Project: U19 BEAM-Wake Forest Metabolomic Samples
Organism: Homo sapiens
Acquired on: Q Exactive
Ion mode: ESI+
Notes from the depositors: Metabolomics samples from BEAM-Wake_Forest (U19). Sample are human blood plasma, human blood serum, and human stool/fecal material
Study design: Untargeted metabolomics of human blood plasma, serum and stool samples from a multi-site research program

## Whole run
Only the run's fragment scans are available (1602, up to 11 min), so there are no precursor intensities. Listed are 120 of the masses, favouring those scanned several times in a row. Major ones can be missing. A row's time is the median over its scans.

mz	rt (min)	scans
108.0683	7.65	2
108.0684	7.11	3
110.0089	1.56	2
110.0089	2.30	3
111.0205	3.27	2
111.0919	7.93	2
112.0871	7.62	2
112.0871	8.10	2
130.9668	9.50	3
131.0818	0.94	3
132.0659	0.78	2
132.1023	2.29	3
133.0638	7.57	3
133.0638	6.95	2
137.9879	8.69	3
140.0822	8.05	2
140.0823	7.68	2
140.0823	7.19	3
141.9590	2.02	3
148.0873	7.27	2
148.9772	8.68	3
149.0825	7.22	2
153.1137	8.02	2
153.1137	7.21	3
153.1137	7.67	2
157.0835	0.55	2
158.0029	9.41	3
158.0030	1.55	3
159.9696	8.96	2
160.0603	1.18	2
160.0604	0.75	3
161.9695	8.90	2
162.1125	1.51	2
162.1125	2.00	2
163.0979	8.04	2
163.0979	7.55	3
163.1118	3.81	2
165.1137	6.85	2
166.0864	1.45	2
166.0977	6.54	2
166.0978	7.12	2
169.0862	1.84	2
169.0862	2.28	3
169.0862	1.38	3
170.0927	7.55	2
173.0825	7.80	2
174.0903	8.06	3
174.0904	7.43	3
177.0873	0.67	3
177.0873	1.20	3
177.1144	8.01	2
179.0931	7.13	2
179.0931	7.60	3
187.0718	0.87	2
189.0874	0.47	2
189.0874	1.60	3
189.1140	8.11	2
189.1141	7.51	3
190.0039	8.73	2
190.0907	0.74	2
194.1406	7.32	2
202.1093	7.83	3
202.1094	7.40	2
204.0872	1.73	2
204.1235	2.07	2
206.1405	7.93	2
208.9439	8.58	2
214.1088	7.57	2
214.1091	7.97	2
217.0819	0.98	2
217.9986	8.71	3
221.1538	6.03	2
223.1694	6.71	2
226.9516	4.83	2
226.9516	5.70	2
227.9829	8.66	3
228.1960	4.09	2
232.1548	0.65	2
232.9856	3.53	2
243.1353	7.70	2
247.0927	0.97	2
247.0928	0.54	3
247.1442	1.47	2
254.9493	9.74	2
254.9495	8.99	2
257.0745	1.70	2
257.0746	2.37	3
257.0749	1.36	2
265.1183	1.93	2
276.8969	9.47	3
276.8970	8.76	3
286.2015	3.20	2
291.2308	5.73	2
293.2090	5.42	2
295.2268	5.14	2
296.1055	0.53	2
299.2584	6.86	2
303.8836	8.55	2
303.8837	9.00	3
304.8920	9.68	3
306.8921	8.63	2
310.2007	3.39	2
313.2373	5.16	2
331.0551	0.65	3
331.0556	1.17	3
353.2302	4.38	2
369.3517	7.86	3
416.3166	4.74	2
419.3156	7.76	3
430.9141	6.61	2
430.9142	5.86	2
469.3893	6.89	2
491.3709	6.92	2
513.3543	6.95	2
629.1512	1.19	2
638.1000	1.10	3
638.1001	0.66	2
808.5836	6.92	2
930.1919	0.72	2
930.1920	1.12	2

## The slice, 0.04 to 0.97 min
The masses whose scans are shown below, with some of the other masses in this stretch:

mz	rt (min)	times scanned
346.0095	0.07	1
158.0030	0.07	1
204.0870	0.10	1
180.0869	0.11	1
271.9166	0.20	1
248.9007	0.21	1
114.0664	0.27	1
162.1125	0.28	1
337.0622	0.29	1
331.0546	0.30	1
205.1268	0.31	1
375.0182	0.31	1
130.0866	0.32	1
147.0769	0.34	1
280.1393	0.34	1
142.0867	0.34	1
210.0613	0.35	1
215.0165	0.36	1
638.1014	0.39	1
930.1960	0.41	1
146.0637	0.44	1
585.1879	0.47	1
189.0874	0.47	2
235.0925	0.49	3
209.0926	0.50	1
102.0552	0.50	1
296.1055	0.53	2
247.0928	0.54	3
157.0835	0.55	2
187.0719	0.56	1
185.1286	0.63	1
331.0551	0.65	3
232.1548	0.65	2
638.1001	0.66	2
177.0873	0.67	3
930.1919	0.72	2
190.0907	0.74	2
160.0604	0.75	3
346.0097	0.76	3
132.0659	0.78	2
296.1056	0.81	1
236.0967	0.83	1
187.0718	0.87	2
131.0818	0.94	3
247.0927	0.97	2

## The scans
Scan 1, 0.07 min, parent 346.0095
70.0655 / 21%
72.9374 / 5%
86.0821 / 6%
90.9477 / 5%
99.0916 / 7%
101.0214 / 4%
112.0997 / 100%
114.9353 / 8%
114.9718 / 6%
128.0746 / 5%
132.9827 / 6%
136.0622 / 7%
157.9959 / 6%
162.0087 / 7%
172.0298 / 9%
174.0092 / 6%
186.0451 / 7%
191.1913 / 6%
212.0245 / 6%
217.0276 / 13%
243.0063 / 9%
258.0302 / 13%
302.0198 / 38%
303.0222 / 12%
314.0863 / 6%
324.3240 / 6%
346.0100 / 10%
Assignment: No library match. No confident formula. Precursor loses CO2 to 302.0198. Fragments with one fitting formula: 136.0622 C5H6N5+, 99.0916 C5H11N2+, 70.0655 C4H8N+.

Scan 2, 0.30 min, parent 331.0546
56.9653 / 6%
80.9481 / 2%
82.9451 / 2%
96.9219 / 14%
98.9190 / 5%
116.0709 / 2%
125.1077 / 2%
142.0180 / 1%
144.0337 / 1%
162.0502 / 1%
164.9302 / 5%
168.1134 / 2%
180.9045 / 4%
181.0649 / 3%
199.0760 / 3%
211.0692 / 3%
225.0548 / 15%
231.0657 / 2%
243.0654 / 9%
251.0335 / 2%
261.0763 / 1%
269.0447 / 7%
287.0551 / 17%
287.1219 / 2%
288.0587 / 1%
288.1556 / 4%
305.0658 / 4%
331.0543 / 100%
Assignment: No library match. No confident formula. Fragments with one fitting formula: 125.1077 C7H13N2+, 116.0709 C5H10NO2+.

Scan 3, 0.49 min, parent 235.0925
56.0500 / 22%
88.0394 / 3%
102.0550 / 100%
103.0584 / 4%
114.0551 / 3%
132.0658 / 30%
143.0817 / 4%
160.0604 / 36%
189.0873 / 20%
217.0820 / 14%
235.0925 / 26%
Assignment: Assigned ions: 160.0604 C6H10NO4+, 132.0658 C5H10NO3+, 102.0550 C4H8NO2+. [M+H]+ of C8H14N2O6, probably Ethylenediaminetriacetic acid, O=C(O)CNCCN(CC(=O)O)CC(=O)O.
Ranked candidates for C8H14N2O6 [M+H]+: 0.71 Ethylenediaminetriacetic acid, O=C(O)CNCCN(CC(=O)O)CC(=O)O | 0.29 none of these

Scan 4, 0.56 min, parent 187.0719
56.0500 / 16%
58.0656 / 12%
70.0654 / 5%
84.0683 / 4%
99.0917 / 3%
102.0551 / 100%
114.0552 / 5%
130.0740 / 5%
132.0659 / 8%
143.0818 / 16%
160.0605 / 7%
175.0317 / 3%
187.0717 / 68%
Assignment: Fragments: 160.0605 C6H10NO4+, 143.0818 C6H11N2O2+, 132.0659 C5H10NO3+, 102.0551 C4H8NO2+, 58.0656 C3H8N+, 56.0500 C3H6N+. Ion formula probably C7H11N2O4+.
Ranked candidates for C7H11N2O4 [M]+: 0.11 O=C(O)C[N+]1(CC(=O)O)C=NCC1 | 0.89 none of these

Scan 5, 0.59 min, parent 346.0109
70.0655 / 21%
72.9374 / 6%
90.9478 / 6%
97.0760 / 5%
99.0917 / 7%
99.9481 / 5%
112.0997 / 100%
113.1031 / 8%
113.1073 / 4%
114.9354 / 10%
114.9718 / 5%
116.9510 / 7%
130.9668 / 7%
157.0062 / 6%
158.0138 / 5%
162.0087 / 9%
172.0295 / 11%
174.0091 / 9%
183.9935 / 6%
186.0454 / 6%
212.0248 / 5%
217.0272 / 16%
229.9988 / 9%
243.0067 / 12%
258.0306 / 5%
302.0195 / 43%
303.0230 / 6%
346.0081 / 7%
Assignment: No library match. No confident formula. Fragments with one fitting formula: 99.0917 C5H11N2+, 70.0655 C4H8N+.

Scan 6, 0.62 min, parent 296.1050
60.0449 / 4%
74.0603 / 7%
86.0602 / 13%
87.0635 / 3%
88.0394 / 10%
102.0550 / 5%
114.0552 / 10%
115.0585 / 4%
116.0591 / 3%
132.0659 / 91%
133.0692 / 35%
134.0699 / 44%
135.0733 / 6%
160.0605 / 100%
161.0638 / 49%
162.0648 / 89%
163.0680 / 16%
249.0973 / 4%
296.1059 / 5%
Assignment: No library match. No confident formula. Fragments with one fitting formula: 132.0659 C5H10NO3+, 114.0552 C5H8NO2+, 88.0394 C3H6NO2+, 86.0602 C4H8NO+, 74.0603 C3H8NO+.

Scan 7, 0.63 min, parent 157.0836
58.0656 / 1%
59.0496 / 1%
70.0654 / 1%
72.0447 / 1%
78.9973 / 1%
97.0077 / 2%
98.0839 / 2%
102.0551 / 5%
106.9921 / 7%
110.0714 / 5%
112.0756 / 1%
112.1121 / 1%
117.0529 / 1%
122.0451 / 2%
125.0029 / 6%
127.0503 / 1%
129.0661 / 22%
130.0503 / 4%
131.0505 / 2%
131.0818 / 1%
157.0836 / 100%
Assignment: Ion formula probably C6H14NaO3+. This scan alone may not settle the call.

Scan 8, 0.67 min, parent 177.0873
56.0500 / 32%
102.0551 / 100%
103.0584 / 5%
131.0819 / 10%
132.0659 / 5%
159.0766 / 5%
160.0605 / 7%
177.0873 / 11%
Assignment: Assigned ions: 160.0605 C6H10NO4+, 159.0766 C6H11N2O3+, 132.0659 C5H10NO3+, 131.0819 C5H11N2O2+, 102.0551 C4H8NO2+, 56.0500 C3H6N+. [M+H]+ of C6H12N2O4, probably Ethylenediaminediacetic acid, O=C(O)CNCCNCC(=O)O.
Ranked candidates for C6H12N2O4 [M+H]+: 0.72 Ethylenediaminediacetic acid, O=C(O)CNCCNCC(=O)O | 0.11 2-[2-aminoethyl(carboxymethyl)amino]acetic acid, NCCN(CC(=O)O)CC(=O)O | 0.17 none of these

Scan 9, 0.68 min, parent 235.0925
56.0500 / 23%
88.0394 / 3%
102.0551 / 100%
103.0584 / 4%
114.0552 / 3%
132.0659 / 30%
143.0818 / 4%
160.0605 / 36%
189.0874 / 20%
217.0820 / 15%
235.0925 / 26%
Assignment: [M+H]+ of C8H14N2O6, probably Ethylenediaminetriacetic acid, O=C(O)CNCCN(CC(=O)O)CC(=O)O. Likely class: Carboxylic acids and derivatives.
Ranked candidates for C8H14N2O6 [M+H]+: 0.71 Ethylenediaminetriacetic acid, O=C(O)CNCCN(CC(=O)O)CC(=O)O | 0.29 none of these

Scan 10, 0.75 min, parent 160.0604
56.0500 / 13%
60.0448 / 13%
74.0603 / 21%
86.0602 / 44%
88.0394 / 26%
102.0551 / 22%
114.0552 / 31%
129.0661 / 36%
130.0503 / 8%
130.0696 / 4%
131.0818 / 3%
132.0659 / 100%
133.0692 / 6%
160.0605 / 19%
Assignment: Appears at about the same time as scan 8, and together they fit one molecule, C6H12N2O4, as [M+H]+ there and [M+H-NH3]+ here. That would make the ion C6H10NO4+.
Ranked candidates: 0.26 N-(2-hydroxyethyl)iminodiacetic acid, O=C(O)CN(CCO)CC(=O)O as [M+H-H2O]+ | 0.05 2-(2-oxomorpholin-4-yl)acetic acid, O=C(O)CN1CCOC(=O)C1 as [M+H]+ | 0.69 none of these

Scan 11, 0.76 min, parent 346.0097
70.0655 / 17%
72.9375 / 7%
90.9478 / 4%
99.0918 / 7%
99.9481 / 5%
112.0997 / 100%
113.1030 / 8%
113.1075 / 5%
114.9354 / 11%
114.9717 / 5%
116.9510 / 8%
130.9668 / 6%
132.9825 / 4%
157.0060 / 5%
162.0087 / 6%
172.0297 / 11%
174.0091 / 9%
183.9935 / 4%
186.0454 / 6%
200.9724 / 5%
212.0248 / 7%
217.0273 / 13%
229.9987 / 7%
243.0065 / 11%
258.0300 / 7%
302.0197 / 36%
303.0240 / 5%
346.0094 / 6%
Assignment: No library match. No confident formula. Precursor loses CO2 to 302.0197. Fragments with one fitting formula: 99.0918 C5H11N2+, 70.0655 C4H8N+.

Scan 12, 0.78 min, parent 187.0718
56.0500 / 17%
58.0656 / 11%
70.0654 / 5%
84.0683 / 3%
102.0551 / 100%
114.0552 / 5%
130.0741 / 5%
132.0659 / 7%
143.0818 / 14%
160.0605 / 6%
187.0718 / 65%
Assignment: Assigned product ions: 160.0605 C6H10NO4+, 143.0818 C6H11N2O2+, 132.0659 C5H10NO3+, 102.0551 C4H8NO2+, 58.0656 C3H8N+, 56.0500 C3H6N+. Ion formula probably C7H11N2O4+.
Ranked candidates for C7H11N2O4 [M]+: 0.11 O=C(O)C[N+]1(CC(=O)O)C=NCC1 | 0.89 none of these

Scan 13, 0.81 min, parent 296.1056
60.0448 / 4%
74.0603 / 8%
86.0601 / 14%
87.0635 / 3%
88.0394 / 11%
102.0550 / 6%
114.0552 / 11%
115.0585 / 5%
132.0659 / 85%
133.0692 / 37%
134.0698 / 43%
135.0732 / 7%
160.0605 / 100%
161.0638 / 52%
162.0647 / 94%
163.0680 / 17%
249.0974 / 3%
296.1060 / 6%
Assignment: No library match. No confident formula. Fragments with one fitting formula: 132.0659 C5H10NO3+, 114.0552 C5H8NO2+, 88.0394 C3H6NO2+, 86.0601 C4H8NO+, 74.0603 C3H8NO+.

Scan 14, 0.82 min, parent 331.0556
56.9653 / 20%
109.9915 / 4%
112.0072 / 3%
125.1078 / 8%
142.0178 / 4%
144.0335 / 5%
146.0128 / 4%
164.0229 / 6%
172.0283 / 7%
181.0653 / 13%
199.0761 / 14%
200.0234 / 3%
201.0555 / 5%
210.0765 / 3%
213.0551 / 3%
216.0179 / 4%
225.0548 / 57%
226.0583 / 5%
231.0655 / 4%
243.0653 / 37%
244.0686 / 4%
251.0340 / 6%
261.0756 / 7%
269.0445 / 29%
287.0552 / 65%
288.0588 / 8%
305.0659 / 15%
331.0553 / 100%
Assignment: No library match. Formula candidates: C9H12N6O6P+, score 0.19. Fragments with one fitting formula: 125.1078 C7H13N2+.

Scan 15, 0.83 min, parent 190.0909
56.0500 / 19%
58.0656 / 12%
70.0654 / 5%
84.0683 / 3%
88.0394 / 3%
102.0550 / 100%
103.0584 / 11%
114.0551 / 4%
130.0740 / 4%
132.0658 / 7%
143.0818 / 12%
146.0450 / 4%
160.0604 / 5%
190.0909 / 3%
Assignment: Tentatively 2-[3-(carboxymethyl)imidazolidin-1-yl]acetic acid, O=C(O)CN1CCN(CC(=O)O)C1 (C7H12N2O4, [M+H]+). The selected precursor is its M+1 isotope peak.

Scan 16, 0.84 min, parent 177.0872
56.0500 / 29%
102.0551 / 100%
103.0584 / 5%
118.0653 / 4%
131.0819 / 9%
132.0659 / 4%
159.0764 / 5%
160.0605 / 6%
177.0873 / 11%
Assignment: [M+H]+ of C6H12N2O4, probably Ethylenediaminediacetic acid, O=C(O)CNCCNCC(=O)O. Likely class: Carboxylic acids and derivatives.
Ranked candidates for C6H12N2O4 [M+H]+: 0.72 Ethylenediaminediacetic acid, O=C(O)CNCCNCC(=O)O | 0.11 2-[2-aminoethyl(carboxymethyl)amino]acetic acid, NCCN(CC(=O)O)CC(=O)O | 0.17 none of these

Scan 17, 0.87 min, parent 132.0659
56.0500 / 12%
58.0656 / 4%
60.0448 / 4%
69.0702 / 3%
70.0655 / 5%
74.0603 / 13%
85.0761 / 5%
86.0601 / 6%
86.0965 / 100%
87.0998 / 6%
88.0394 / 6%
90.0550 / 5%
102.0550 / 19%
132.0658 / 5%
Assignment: Assigned ions: 102.0550 C4H8NO2+, 74.0603 C3H8NO+. Ion formula probably C5H10NO3+. Some main peaks are unassigned, so the spectrum may be mixed.

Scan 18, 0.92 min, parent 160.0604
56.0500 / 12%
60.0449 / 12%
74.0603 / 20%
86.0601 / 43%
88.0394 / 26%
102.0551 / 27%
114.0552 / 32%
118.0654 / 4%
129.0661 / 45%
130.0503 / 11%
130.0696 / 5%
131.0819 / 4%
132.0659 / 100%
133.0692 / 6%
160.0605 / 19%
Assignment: This mass peaks at the same time as that of scan 8, and the two masses fit one molecule, C6H12N2O4, as [M+H]+ there and [M+H-NH3]+ here. So this ion is probably C6H10NO4+.
Ranked candidates: 0.26 N-(2-hydroxyethyl)iminodiacetic acid, O=C(O)CN(CCO)CC(=O)O as [M+H-H2O]+ | 0.05 2-(2-oxomorpholin-4-yl)acetic acid, O=C(O)CN1CCOC(=O)C1 as [M+H]+ | 0.69 none of these

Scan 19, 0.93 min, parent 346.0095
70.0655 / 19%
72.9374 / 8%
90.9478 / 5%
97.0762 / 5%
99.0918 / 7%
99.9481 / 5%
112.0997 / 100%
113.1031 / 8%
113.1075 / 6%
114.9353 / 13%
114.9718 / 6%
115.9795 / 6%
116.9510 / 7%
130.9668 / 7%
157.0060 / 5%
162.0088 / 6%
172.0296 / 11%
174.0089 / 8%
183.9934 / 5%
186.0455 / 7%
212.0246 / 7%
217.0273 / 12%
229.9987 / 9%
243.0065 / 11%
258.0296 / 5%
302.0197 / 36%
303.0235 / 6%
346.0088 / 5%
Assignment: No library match. No confident formula. Precursor loses CO2 to 302.0197. Fragments with one fitting formula: 113.1075 C6H13N2+, 99.0918 C5H11N2+, 70.0655 C4H8N+.

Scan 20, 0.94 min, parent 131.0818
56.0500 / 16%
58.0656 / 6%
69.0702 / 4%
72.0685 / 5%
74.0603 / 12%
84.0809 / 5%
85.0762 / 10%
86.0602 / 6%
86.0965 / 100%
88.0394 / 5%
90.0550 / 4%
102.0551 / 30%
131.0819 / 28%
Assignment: Ion C5H11N2O2+, likely [M+H]+ of C5H10N2O2; structure open. Some main peaks are unassigned, so the spectrum may be mixed.

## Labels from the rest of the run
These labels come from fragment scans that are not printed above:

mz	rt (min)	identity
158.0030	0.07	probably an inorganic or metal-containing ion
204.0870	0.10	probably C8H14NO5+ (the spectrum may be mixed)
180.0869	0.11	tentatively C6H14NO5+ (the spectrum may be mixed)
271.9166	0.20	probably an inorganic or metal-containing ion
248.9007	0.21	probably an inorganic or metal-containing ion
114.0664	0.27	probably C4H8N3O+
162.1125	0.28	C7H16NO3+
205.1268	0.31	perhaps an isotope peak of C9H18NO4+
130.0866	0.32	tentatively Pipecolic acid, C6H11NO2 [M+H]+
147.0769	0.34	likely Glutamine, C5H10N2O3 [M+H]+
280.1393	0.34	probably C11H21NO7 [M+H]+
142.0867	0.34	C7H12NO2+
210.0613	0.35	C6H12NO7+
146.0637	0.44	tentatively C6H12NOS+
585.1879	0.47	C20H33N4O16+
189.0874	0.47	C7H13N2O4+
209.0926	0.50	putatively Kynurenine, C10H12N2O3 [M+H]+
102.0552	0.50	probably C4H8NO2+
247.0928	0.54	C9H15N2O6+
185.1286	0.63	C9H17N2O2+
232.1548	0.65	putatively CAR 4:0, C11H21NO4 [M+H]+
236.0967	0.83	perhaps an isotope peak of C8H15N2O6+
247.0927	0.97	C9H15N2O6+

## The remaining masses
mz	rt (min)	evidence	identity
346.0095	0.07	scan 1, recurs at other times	not assigned (perhaps background, or a peak's tail)
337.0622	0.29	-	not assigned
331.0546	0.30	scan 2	not assigned
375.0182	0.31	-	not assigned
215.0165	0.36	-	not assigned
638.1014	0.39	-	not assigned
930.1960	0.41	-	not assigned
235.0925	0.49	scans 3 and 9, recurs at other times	likely Ethylenediaminetriacetic acid, C8H14N2O6 [M+H]+ (perhaps background, or a peak's tail)
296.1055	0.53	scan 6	not assigned
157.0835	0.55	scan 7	tentatively C6H14NaO3+
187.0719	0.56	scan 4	tentatively C7H11N2O4+
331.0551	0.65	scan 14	not assigned
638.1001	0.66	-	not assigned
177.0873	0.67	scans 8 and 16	likely Ethylenediaminediacetic acid, C6H12N2O4 [M+H]+
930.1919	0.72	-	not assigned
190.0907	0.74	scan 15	perhaps an isotope peak of C7H13N2O4+
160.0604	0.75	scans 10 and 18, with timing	probably [M+H-NH3]+ of the molecule that gives 177.0873 (likely Ethylenediaminediacetic acid)
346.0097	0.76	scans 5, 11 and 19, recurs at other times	not assigned (perhaps background, or a peak's tail)
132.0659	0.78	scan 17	tentatively C5H10NO3+ (the spectrum may be mixed)
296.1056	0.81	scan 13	not assigned
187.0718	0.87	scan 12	tentatively C7H11N2O4+
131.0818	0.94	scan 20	probably C5H10N2O2 [M+H]+ (the spectrum may be mixed)

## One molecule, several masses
- At 0.67 min, 2 masses probably come from one molecule, likely Ethylenediaminediacetic acid (C6H12N2O4): 177.0873 [M+H]+ and 160.0604 [M+H-NH3]+.